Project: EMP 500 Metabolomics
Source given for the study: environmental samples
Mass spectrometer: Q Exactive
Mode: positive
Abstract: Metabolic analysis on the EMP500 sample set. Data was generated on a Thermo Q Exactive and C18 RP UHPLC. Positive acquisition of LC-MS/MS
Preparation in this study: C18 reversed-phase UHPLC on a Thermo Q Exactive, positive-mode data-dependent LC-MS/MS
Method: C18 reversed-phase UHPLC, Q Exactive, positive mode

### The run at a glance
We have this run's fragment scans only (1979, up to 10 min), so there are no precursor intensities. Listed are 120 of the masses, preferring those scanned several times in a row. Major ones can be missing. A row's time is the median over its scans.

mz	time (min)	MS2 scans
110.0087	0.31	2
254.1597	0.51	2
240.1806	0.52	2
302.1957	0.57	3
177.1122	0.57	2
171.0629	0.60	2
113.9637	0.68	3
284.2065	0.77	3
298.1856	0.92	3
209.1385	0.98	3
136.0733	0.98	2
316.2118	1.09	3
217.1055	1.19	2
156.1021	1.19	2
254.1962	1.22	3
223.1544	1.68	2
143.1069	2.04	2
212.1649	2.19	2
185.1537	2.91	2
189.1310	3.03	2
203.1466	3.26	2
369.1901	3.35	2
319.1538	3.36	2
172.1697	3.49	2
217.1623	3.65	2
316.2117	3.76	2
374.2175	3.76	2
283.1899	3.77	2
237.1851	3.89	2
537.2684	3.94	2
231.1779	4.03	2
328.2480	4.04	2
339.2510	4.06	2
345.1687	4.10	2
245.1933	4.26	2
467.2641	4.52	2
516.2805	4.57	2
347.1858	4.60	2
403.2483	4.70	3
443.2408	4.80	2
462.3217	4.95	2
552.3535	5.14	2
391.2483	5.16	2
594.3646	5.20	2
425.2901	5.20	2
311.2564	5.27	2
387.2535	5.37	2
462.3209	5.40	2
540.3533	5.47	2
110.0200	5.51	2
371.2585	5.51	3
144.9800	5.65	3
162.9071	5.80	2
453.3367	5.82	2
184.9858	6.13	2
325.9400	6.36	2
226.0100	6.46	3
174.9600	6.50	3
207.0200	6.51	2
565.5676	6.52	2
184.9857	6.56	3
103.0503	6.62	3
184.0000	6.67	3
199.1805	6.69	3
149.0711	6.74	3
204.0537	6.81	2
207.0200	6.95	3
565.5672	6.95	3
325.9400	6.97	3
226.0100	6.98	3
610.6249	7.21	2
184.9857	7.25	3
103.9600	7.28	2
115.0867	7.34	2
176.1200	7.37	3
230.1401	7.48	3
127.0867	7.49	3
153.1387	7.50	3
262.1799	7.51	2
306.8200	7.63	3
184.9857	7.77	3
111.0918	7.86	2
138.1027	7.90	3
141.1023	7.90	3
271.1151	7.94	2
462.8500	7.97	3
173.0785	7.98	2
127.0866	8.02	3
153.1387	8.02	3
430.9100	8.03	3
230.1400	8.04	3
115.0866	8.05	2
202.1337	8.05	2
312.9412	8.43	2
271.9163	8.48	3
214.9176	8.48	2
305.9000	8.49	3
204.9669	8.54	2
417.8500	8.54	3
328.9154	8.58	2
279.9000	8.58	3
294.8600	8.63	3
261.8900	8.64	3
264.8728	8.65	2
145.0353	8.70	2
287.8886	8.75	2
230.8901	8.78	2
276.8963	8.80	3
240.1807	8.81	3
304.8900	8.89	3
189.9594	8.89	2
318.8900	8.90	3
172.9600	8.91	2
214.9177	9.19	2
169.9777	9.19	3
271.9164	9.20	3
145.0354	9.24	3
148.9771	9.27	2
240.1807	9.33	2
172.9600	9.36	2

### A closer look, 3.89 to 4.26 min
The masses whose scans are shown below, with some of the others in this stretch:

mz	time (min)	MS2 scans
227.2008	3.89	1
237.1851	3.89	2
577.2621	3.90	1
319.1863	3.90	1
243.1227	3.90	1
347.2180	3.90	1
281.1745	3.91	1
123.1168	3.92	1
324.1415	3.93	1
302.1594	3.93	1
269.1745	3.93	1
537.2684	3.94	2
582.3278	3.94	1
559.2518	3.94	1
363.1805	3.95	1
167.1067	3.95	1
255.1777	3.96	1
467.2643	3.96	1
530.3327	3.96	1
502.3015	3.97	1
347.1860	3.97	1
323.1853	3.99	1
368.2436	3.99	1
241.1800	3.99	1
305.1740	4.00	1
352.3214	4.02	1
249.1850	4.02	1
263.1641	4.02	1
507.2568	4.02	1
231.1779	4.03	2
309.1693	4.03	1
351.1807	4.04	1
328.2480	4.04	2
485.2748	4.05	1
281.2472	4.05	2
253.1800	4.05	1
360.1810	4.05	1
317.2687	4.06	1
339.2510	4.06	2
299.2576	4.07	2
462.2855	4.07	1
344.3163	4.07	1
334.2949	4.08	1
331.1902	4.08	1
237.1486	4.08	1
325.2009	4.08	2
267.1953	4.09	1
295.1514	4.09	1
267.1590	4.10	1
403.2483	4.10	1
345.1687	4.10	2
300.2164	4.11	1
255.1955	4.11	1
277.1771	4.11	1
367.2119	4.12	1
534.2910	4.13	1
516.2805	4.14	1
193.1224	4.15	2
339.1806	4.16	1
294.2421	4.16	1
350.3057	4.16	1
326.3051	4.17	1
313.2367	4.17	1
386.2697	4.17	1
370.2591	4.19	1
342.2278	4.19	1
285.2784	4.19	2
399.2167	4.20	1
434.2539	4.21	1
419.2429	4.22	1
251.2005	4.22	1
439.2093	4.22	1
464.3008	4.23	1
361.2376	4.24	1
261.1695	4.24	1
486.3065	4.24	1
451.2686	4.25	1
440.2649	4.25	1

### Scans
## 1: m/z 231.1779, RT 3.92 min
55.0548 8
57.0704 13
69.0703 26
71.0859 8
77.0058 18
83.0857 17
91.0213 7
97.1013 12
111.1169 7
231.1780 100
Likely formula C13H26OS ([M+H]+, ion C13H27OS+). Confidence 0.76.
Candidates for C13H26OS [M+H]+, with the chance of each:
  1-sulfinyltridecane, CCCCCCCCCCCCC=S=O (0.11)
  other (0.89)
Peak formulas, by exact mass:
  231.1780 C13H27OS+ precursor
  111.1169 C8H15+
  97.1013 C7H13+
  91.0213 C3H7OS+
  83.0857 C6H11+
  77.0058 C2H5OS+
  71.0859 C5H11+
  69.0703 C5H9+
  57.0704 C4H9+
  55.0548 C4H7+

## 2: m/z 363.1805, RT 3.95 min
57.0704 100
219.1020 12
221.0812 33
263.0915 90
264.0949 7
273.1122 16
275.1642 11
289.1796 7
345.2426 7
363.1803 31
Likely formula C20H26O6 ([M+H]+, ion C20H27O6+). Confidence 0.86.
Peak formulas, by exact mass:
  363.1803 C20H27O6+ precursor
  289.1796 C18H25O3+ loss of C2H2O3
  275.1642 C17H23O3+ loss of C3H4O3
  273.1122 C16H17O4+ loss of C4H10O2
  263.0915 C14H15O5+
  221.0812 C12H13O4+
  219.1020 C13H15O3+
  57.0704 C4H9+

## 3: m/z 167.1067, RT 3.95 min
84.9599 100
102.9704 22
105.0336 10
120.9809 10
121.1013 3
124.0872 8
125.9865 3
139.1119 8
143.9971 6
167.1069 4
The ion is C10H15O2+. Some main peaks are unassigned, so the spectrum may be mixed.

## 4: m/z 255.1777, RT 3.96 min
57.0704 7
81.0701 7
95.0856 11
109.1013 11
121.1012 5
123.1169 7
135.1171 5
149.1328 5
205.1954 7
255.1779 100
Tentative composition C15H27OS+. Confidence 0.76.
Peak formulas, by exact mass:
  255.1779 C15H27OS+ precursor
  205.1954 C15H25+ loss of H2OS
  149.1328 C11H17+
  135.1171 C10H15+
  123.1169 C9H15+
  121.1012 C9H13+
  109.1013 C8H13+
  95.0856 C7H11+
  81.0701 C6H9+
  57.0704 C4H9+

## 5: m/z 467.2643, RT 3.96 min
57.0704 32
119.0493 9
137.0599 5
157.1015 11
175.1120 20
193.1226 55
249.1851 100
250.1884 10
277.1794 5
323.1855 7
Tentative composition C25H39O8+. Confidence 0.56.
Peak formulas, by exact mass:
  323.1855 C18H27O5+
  277.1794 C17H25O3+
  249.1851 C16H25O2+
  193.1226 C12H17O2+
  175.1120 C12H15O+
  157.1015 C12H13+
  137.0599 C8H9O2+
  119.0493 C8H7O+
  57.0704 C4H9+

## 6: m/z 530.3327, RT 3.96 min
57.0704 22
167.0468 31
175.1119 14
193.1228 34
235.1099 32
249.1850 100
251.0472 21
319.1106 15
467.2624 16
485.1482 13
Tentative composition C27H48NO9+. Confidence 0.59.
Peak formulas, by exact mass:
  467.2624 C25H39O8+
  249.1850 C16H25O2+
  193.1228 C12H17O2+
  175.1119 C12H15O+
  57.0704 C4H9+

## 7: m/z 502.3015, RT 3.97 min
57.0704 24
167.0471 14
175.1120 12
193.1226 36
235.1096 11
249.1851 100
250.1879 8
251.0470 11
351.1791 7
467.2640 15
Likely formula C25H40O9 ([M+NH4]+, ion C25H44NO9+). This scan alone may not settle the call. Confidence 0.89.
Peak formulas, by exact mass:
  467.2640 C25H39O8+ loss of H2O + NH3
  249.1851 C16H25O2+
  193.1226 C12H17O2+
  175.1120 C12H15O+
  57.0704 C4H9+

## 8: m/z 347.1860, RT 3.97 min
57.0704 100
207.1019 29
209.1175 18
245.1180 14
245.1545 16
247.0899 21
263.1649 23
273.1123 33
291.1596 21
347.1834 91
The ion is C20H27O5+. This scan alone may not settle the call. Confidence 0.95.
Peak formulas, by exact mass:
  347.1834 C20H27O5+ precursor
  291.1596 C17H23O4+ loss of C3H4O
  273.1123 C16H17O4+ loss of C4H10O
  263.1649 C16H23O3+ loss of C4H4O2
  245.1545 C16H21O2+
  245.1180 C15H17O3+
  209.1175 C12H17O3+
  207.1019 C12H15O3+
  57.0704 C4H9+

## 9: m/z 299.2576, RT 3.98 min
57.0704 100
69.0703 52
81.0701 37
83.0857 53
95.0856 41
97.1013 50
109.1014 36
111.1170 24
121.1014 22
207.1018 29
The ion is C18H35O3+. Confidence 1.00.
Peak formulas, by exact mass:
  121.1014 C9H13+
  111.1170 C8H15+
  109.1014 C8H13+
  97.1013 C7H13+
  95.0856 C7H11+
  83.0857 C6H11+
  81.0701 C6H9+
  69.0703 C5H9+
  57.0704 C4H9+

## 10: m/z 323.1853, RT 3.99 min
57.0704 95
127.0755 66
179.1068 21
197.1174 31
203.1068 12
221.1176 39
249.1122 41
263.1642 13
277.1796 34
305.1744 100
Likely formula C18H26O5 ([M+H]+, ion C18H27O5+). Confidence 0.98.
Peak formulas, by exact mass:
  305.1744 C18H25O4+ loss of H2O
  277.1796 C17H25O3+ loss of CH2O2
  263.1642 C16H23O3+ loss of C2H4O2
  249.1122 C14H17O4+ loss of C4H10O
  221.1176 C13H17O3+
  203.1068 C13H15O2+
  197.1174 C11H17O3+
  179.1068 C11H15O2+
  127.0755 C7H11O2+
  57.0704 C4H9+

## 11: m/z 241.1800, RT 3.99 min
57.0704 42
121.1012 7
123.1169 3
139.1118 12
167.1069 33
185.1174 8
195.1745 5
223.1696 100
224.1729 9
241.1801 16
The ion is C14H25O3+. Confidence 1.00.
Peak formulas, by exact mass:
  241.1801 C14H25O3+ precursor
  223.1696 C14H23O2+ loss of H2O
  195.1745 C13H23O+ loss of CH2O2
  185.1174 C10H17O3+ loss of C4H8
  167.1069 C10H15O2+ loss of C4H10O
  139.1118 C9H15O+
  121.1012 C9H13+
  57.0704 C4H9+

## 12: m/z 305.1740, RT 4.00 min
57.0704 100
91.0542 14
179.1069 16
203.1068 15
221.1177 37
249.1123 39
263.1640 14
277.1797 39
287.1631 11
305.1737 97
Appears at about the same time as scan 10, and the two masses fit one molecule, C18H26O5, as [M+H]+ there and [M+H-H2O]+ here. Going by this scan only: Tentative composition C16H26NaO4+. Another ion of the same compound would help confirm this. Confidence 0.83.
Peak formulas, by exact mass:
  305.1737 C16H26NaO4+ precursor
  287.1631 C16H24NaO3+ loss of H2O
  277.1797 C15H26NaO3+ loss of CO
  263.1640 C16H23O3+
  221.1177 C13H17O3+
  203.1068 C13H15O2+
  179.1069 C11H15O2+
  91.0542 C7H7+
  57.0704 C4H9+

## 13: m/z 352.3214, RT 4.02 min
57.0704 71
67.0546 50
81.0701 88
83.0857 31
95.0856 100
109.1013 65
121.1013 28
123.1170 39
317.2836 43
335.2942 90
Likely formula C22H38O2 ([M+NH4]+, ion C22H42NO2+). Confidence 0.90. Class: Fatty Acyls.
Peak formulas, by exact mass:
  335.2942 C22H39O2+ loss of NH3
  317.2836 C22H37O+ loss of H2O + NH3
  123.1170 C9H15+
  121.1013 C9H13+
  109.1013 C8H13+
  95.0856 C7H11+
  83.0857 C6H11+
  81.0701 C6H9+
  67.0546 C5H7+
  57.0704 C4H9+

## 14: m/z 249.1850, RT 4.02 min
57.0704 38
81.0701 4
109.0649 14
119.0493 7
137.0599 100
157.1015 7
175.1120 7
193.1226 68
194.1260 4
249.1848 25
The ion is C16H25O2+. Confidence 1.00.
Peak formulas, by exact mass:
  249.1848 C16H25O2+ precursor
  193.1226 C12H17O2+ loss of C4H8
  175.1120 C12H15O+ loss of C4H10O
  137.0599 C8H9O2+
  119.0493 C8H7O+
  109.0649 C7H9O+
  81.0701 C6H9+
  57.0704 C4H9+

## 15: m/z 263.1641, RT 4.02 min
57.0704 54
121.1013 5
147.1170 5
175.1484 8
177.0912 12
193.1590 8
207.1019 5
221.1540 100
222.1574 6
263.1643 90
The ion is C16H23O3+. Confidence 0.99.
Peak formulas, by exact mass:
  263.1643 C16H23O3+ precursor
  221.1540 C14H21O2+ loss of C2H2O
  207.1019 C12H15O3+ loss of C4H8
  193.1590 C13H21O+ loss of C3H2O2
  177.0912 C11H13O2+ loss of C5H10O
  175.1484 C13H19+ loss of C3H4O3
  147.1170 C11H15+
  121.1013 C9H13+
  57.0704 C4H9+

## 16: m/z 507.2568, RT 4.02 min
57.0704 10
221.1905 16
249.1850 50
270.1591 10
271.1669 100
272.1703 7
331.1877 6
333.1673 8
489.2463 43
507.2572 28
Appears at about the same time as scan 7, and together they fit one molecule, C25H40O9, as [M+NH4]+ there and [M+Na]+ here. That would make the ion C25H40NaO9+.
Peak formulas, by exact mass:
  507.2572 C25H40NaO9+ precursor
  489.2463 C25H38NaO8+ loss of H2O
  333.1673 C17H26NaO5+
  331.1877 C18H28NaO4+
  271.1669 C16H24NaO2+
  249.1850 C16H25O2+
  221.1905 C15H25O+
  57.0704 C4H9+

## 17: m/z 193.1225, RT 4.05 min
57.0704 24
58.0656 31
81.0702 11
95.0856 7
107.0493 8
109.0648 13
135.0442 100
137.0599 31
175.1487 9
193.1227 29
The ion is C12H17O2+. Possibly formed in the source. Confidence 1.00.
Peak formulas, by exact mass:
  193.1227 C12H17O2+ precursor
  137.0599 C8H9O2+ loss of C4H8
  135.0442 C8H7O2+ loss of C4H10
  109.0648 C7H9O+ loss of C5H8O
  107.0493 C7H7O+ loss of C5H10O
  95.0856 C7H11+ loss of C5H6O2
  81.0702 C6H9+
  57.0704 C4H9+

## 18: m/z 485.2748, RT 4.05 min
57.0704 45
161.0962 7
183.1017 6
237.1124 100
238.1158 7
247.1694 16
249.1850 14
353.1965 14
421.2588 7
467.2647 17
Comes out with scan 7, and the two masses fit one molecule, C25H40O9, as [M+NH4]+ there and [M+H]+ here. From this scan alone: Mass differences fit H2O to 467.2647. Candidate ion formulas, none certain: C25H41O9+, score 0.88. If C25H41O9+: assigned product ions: 467.2647 C25H39O8+, 421.2588 C24H37O6+, 353.1965 C19H29O6+, 249.1850 C16H25O2+, 247.1694 C16H23O2+, 237.1124 C13H17O4+, 183.1017 C10H15O3+, 161.0962 C11H13O+, 57.0704 C4H9+.

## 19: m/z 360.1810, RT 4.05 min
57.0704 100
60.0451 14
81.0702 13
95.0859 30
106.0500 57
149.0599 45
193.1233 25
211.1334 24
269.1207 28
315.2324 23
Tentative composition C20H26NO5+. Confidence 0.57.
Peak formulas, by exact mass:
  269.1207 C20H15N+•
  211.1334 C12H19O3+
  193.1233 C12H17O2+
  149.0599 C9H9O2+
  106.0500 C3H8NO3+
  95.0859 C7H11+
  81.0702 C6H9+
  60.0451 C2H6NO+
  57.0704 C4H9+

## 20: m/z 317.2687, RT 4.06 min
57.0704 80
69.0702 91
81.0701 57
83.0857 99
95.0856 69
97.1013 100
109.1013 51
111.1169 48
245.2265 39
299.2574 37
Likely 9,10-Dihydroxystearic acid, CCCCCCCCC(O)C(O)CCCCCCCC(=O)O or a close isomer (C18H36O4, [M+H]+). Confidence 0.83. Class: Fatty Acyls.
Peak formulas, by exact mass:
  299.2574 C18H35O3+ loss of H2O
  245.2265 C18H29+
  111.1169 C8H15+
  109.1013 C8H13+
  97.1013 C7H13+
  95.0856 C7H11+
  83.0857 C6H11+
  81.0701 C6H9+
  69.0702 C5H9+
  57.0704 C4H9+

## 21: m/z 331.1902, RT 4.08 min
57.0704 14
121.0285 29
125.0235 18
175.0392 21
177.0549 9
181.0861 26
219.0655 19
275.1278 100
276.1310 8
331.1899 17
Likely formula C20H26O4 ([M+H]+, ion C20H27O4+). Confidence 0.98.
Peak formulas, by exact mass:
  331.1899 C20H27O4+ precursor
  275.1278 C16H19O4+ loss of C4H8
  219.0655 C12H11O4+
  181.0861 C10H13O3+
  177.0549 C10H9O3+
  175.0392 C10H7O3+
  125.0235 C6H5O3+
  121.0285 C7H5O2+
  57.0704 C4H9+

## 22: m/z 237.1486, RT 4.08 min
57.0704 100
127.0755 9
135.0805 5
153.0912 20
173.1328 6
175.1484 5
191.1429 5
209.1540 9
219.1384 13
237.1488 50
The ion is C14H21O3+. Confidence 1.00.
Peak formulas, by exact mass:
  237.1488 C14H21O3+ precursor
  219.1384 C14H19O2+ loss of H2O
  209.1540 C13H21O2+ loss of CO
  191.1429 C13H19O+ loss of CH2O2
  175.1484 C13H19+ loss of CH2O3
  173.1328 C13H17+ loss of CH2O2 + H2O
  153.0912 C9H13O2+ loss of C5H8O
  135.0805 C9H11O+
  127.0755 C7H11O2+
  57.0704 C4H9+

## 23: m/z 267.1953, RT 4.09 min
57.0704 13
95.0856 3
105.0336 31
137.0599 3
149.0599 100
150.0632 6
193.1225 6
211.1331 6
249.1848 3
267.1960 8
Likely formula C16H26O3 ([M+H]+, ion C16H27O3+). Some main peaks are unassigned, so the spectrum may be mixed.

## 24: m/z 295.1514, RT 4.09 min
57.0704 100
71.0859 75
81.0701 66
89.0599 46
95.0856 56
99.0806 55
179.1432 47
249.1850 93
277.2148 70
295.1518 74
Tentative composition C14H24NaO5+. Another ion of the same compound would help confirm this. Confidence 0.86.
Peak formulas, by exact mass:
  295.1518 C14H24NaO5+ precursor
  179.1432 C12H19O+
  99.0806 C6H11O+
  95.0856 C7H11+
  89.0599 C4H9O2+
  81.0701 C6H9+
  71.0859 C5H11+
  57.0704 C4H9+

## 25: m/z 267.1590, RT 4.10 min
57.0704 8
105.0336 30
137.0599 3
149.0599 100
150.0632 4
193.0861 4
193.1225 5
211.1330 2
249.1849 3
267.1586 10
Tentatively 2-(2-butoxyethoxy)ethyl benzoate, CCCCOCCOCCOC(=O)c1ccccc1 (C15H22O4, [M+H]+). Confidence 0.68. Class: Benzene and substituted derivatives.
Candidates for C15H22O4 [M+H]+, with the chance of each:
  2-(2-butoxyethoxy)ethyl benzoate, CCCCOCCOCCOC(=O)c1ccccc1 (0.68)
  other (0.32)
Peak formulas, by exact mass:
  267.1586 C15H23O4+ precursor
  193.1225 C12H17O2+ loss of C3H6O2
  193.0861 C11H13O3+ loss of C4H10O
  149.0599 C9H9O2+
  105.0336 C7H5O+
  57.0704 C4H9+

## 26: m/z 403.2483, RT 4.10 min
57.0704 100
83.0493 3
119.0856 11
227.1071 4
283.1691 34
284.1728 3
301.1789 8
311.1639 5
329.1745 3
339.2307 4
Likely formula C24H34O5 ([M+H]+, ion C24H35O5+). Confidence 0.73.
Peak formulas, by exact mass:
  301.1789 C19H25O3+
  283.1691 C19H23O2+
  227.1071 C15H15O2+
  119.0856 C9H11+
  57.0704 C4H9+

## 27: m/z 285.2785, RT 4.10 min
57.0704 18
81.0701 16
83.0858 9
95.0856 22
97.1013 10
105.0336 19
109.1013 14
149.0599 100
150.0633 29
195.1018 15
Likely formula C18H36O2 ([M+H]+, ion C18H37O2+).

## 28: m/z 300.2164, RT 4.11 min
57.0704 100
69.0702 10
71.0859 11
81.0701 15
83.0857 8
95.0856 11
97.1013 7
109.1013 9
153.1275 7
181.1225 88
Likely formula C16H26O4 ([M+NH4]+, ion C16H30NO4+). Confidence 0.93.
Peak formulas, by exact mass:
  181.1225 C11H17O2+
  153.1275 C10H17O+
  109.1013 C8H13+
  97.1013 C7H13+
  95.0856 C7H11+
  83.0857 C6H11+
  81.0701 C6H9+
  71.0859 C5H11+
  69.0702 C5H9+
  57.0704 C4H9+

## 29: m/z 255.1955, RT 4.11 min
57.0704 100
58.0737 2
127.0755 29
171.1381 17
Likely formula C15H26O3 ([M+H]+, ion C15H27O3+). Confidence 0.87.
Peak formulas, by exact mass:
  171.1381 C10H19O2+ loss of C5H8O
  127.0755 C7H11O2+
  57.0704 C4H9+

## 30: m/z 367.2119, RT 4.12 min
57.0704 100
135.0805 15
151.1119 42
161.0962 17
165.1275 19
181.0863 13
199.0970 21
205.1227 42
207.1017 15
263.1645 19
Likely formula C20H30O6 ([M+H]+, ion C20H31O6+). Confidence 0.79.
Peak formulas, by exact mass:
  263.1645 C16H23O3+
  207.1017 C12H15O3+
  205.1227 C13H17O2+
  199.0970 C10H15O4+
  181.0863 C10H13O3+
  165.1275 C11H17O+
  161.0962 C11H13O+
  151.1119 C10H15O+
  135.0805 C9H11O+
  57.0704 C4H9+

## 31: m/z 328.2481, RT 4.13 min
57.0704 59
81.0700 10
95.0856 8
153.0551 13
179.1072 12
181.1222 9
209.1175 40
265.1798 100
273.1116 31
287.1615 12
Likely formula C18H30O4 ([M+NH4]+, ion C18H34NO4+). Confidence 0.93.
Peak formulas, by exact mass:
  265.1798 C16H25O3+
  181.1222 C11H17O2+
  179.1072 C11H15O2+
  153.0551 C8H9O3+
  95.0856 C7H11+
  81.0700 C6H9+
  57.0704 C4H9+

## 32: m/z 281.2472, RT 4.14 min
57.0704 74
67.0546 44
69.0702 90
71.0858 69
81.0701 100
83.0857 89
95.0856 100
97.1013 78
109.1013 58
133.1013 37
Comes out with scan 20, and the two masses fit one molecule, C18H36O4, as [M+H]+ there and [M+H-2H2O]+ here. The ion is then C18H33O2+.
Peak formulas, by exact mass:
  133.1013 C10H13+
  109.1013 C8H13+
  97.1013 C7H13+
  95.0856 C7H11+
  83.0857 C6H11+
  81.0701 C6H9+
  71.0858 C5H11+
  69.0702 C5H9+
  67.0546 C5H7+
  57.0704 C4H9+

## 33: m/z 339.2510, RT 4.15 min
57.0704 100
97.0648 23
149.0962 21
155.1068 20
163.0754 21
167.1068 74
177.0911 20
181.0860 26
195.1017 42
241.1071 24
Comes out with scan 20, and together they fit one molecule, C18H36O4, as [M+H]+ there and [M+Na]+ here. From this scan alone: Tentative composition C20H35O4+. This scan alone may not settle the call. Confidence 0.64.
Peak formulas, by exact mass:
  195.1017 C11H15O3+
  181.0860 C10H13O3+
  177.0911 C11H13O2+
  167.1068 C10H15O2+
  163.0754 C10H11O2+
  155.1068 C9H15O2+
  149.0962 C10H13O+
  97.0648 C6H9O+
  57.0704 C4H9+

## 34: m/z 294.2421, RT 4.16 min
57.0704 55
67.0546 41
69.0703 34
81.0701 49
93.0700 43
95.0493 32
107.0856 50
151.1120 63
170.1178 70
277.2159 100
The ion is C18H32NO2+. Confidence 0.98.
Peak formulas, by exact mass:
  277.2159 C18H29O2+ loss of NH3
  170.1178 C9H16NO2+
  151.1120 C10H15O+
  107.0856 C8H11+
  95.0493 C6H7O+
  93.0700 C7H9+
  81.0701 C6H9+
  69.0703 C5H9+
  67.0546 C5H7+
  57.0704 C4H9+

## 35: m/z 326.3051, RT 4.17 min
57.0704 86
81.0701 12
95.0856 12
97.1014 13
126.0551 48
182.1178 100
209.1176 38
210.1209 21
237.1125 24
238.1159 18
Tentative composition C20H40NO2+. Some main peaks are unassigned, so the spectrum may be mixed.

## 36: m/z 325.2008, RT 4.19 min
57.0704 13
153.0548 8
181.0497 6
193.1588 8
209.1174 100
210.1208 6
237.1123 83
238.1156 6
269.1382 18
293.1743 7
Likely formula C18H28O5 ([M+H]+, ion C18H29O5+). Confidence 0.83.
Peak formulas, by exact mass:
  293.1743 C17H25O4+ loss of CH4O
  269.1382 C14H21O5+ loss of C4H8
  237.1123 C13H17O4+ loss of C5H12O
  209.1174 C12H17O3+
  193.1588 C13H21O+
  181.0497 C9H9O4+
  153.0548 C8H9O3+
  57.0704 C4H9+

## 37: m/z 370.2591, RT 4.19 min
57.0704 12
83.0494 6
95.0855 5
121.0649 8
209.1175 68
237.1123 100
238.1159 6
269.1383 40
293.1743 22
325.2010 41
Tentative composition C20H36NO5+. Confidence 0.60.
Peak formulas, by exact mass:
  325.2010 C18H29O5+ loss of C2H7N
  293.1743 C17H25O4+
  269.1383 C14H21O5+
  209.1175 C12H17O3+
  121.0649 C8H9O+
  95.0855 C7H11+
  83.0494 C5H7O+
  57.0704 C4H9+

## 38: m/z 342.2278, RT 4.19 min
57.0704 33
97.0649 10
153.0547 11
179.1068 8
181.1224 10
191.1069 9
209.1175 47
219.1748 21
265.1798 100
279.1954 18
Tentative composition C18H32NO5+. Confidence 0.80.
Peak formulas, by exact mass:
  279.1954 C17H27O3+ loss of CH5NO2
  265.1798 C16H25O3+ loss of C2H7NO2
  219.1748 C15H23O+
  209.1175 C12H17O3+
  181.1224 C11H17O2+
  179.1068 C11H15O2+
  153.0547 C8H9O3+
  97.0649 C6H9O+
  57.0704 C4H9+

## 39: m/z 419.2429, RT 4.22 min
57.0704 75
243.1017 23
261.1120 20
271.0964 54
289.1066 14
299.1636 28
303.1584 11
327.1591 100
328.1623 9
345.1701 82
Likely formula C24H34O6 ([M+H]+, ion C24H35O6+). Confidence 0.85.
Peak formulas, by exact mass:
  345.1701 C20H25O5+ loss of C4H10O
  303.1584 C18H23O4+
  299.1636 C19H23O3+
  289.1066 C16H17O5+
  261.1120 C15H17O4+
  243.1017 C15H15O3+
  57.0704 C4H9+

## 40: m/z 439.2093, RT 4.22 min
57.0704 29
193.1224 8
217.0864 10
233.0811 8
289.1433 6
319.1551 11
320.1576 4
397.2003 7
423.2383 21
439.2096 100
Likely formula C24H32O6 ([M+Na]+, ion C24H32NaO6+). Confidence 0.79.
Peak formulas, by exact mass:
  439.2096 C24H32NaO6+ precursor
  319.1551 C18H23O5+
  233.0811 C13H13O4+
  217.0864 C13H13O3+
  193.1224 C12H17O2+
  57.0704 C4H9+

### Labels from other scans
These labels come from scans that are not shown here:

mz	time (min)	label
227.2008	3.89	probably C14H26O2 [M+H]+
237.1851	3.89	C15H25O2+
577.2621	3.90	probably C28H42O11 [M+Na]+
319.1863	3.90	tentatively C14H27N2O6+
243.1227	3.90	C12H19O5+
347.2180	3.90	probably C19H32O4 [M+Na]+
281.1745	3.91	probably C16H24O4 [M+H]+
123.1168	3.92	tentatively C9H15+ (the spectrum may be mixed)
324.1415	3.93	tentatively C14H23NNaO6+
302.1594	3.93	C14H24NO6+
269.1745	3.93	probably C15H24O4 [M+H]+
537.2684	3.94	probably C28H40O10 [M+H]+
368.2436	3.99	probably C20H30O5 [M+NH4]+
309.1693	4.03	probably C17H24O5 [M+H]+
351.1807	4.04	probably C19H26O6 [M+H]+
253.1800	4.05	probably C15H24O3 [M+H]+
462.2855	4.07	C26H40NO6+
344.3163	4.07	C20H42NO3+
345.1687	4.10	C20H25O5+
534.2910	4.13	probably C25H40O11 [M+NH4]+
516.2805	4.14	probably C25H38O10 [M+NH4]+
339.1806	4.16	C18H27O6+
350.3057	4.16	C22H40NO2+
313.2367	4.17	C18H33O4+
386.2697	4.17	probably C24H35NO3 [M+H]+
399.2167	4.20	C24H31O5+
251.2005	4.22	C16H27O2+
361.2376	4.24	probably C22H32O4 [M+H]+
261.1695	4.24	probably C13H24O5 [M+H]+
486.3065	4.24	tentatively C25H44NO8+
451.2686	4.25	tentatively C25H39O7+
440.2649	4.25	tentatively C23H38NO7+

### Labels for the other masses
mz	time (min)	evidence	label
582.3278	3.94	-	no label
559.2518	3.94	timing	probably [M+Na]+ of the molecule that gives 537.2684 (C28H40O10)
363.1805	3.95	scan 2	probably C20H26O6 [M+H]+
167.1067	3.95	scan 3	probably C10H15O2+ (the spectrum may be mixed)
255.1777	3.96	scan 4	tentatively C15H27OS+
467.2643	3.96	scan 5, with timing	probably [M+H-H2O]+ of the molecule that gives 502.3015 (C25H40O9)
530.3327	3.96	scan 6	tentatively C27H48NO9+
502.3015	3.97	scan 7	probably C25H40O9 [M+NH4]+
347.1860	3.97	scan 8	probably C20H27O5+
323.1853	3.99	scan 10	probably C18H26O5 [M+H]+
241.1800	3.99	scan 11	C14H25O3+
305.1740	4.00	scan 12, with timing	tentatively C16H26NaO4+, though it may just be [M+H-H2O]+ of the molecule that gives 323.1853 (C18H26O5)
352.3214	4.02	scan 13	probably C22H38O2 [M+NH4]+
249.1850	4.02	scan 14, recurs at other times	C16H25O2+ (perhaps background, or a peak's tail)
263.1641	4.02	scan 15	C16H23O3+
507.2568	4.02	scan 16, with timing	probably [M+Na]+ of the molecule that gives 502.3015 (C25H40O9)
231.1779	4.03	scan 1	probably C13H26OS [M+H]+
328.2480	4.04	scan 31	probably C18H30O4 [M+NH4]+
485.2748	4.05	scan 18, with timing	probably [M+H]+ of the molecule that gives 502.3015 (C25H40O9)
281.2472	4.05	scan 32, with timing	probably [M+H-2H2O]+ of the molecule that gives 317.2687 (likely 9,10-Dihydroxystearic acid or an isomer)
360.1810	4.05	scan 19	tentatively C20H26NO5+
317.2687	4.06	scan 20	likely 9,10-Dihydroxystearic acid or an isomer, C18H36O4 [M+H]+
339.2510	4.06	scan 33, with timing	tentatively C20H35O4+, though it may just be [M+Na]+ of the molecule that gives 317.2687 (likely 9,10-Dihydroxystearic acid or an isomer)
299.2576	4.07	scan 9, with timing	probably [M+H-H2O]+ of the molecule that gives 317.2687 (likely 9,10-Dihydroxystearic acid or an isomer)
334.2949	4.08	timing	probably [M+NH4]+ of the molecule that gives 317.2687 (likely 9,10-Dihydroxystearic acid or an isomer)
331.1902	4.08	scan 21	probably C20H26O4 [M+H]+
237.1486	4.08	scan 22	C14H21O3+
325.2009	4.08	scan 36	probably C18H28O5 [M+H]+
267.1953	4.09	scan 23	probably C16H26O3 [M+H]+ (the spectrum may be mixed)
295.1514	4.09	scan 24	tentatively C14H24NaO5+
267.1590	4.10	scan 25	tentatively 2-(2-butoxyethoxy)ethyl benzoate, C15H22O4 [M+H]+, usually a lab contaminant
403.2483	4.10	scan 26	probably C24H34O5 [M+H]+
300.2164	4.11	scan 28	probably C16H26O4 [M+NH4]+
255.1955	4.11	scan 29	probably C15H26O3 [M+H]+
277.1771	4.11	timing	probably [M+Na]+ of the molecule that gives 255.1955 (C15H26O3)
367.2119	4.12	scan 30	probably C20H30O6 [M+H]+
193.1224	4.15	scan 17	C12H17O2+
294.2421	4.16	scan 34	C18H32NO2+
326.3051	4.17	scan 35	tentatively C20H40NO2+ (the spectrum may be mixed)
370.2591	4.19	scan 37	tentatively C20H36NO5+
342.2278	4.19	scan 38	tentatively C18H32NO5+
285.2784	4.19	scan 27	probably C18H36O2 [M+H]+
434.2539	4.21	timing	probably [M+NH4]+ of the molecule that gives 439.2093 (C24H32O6)
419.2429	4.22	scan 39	probably C24H34O6 [M+H]+
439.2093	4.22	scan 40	probably C24H32O6 [M+Na]+
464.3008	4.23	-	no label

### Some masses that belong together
- At 3.94 min, 2 masses probably come from one molecule, C28H40O10: 537.2684 [M+H]+ and 559.2518 [M+Na]+.
- At 3.97 min, 4 masses probably come from one molecule, C25H40O9: 502.3015 [M+NH4]+, 485.2748 [M+H]+, 507.2568 [M+Na]+ and 467.2643 [M+H-H2O]+.
- At 4.06 min, 4 masses probably come from one molecule, likely 9,10-Dihydroxystearic acid or an isomer (C18H36O4): 317.2687 [M+H]+, 334.2949 [M+NH4]+, 299.2576 [M+H-H2O]+ and 281.2472 [M+H-2H2O]+.
- At 4.11 min, 2 masses probably come from one molecule, C15H26O3: 255.1955 [M+H]+ and 277.1771 [M+Na]+.
- At 4.22 min, 2 masses probably come from one molecule, C24H32O6: 439.2093 [M+Na]+ and 434.2539 [M+NH4]+.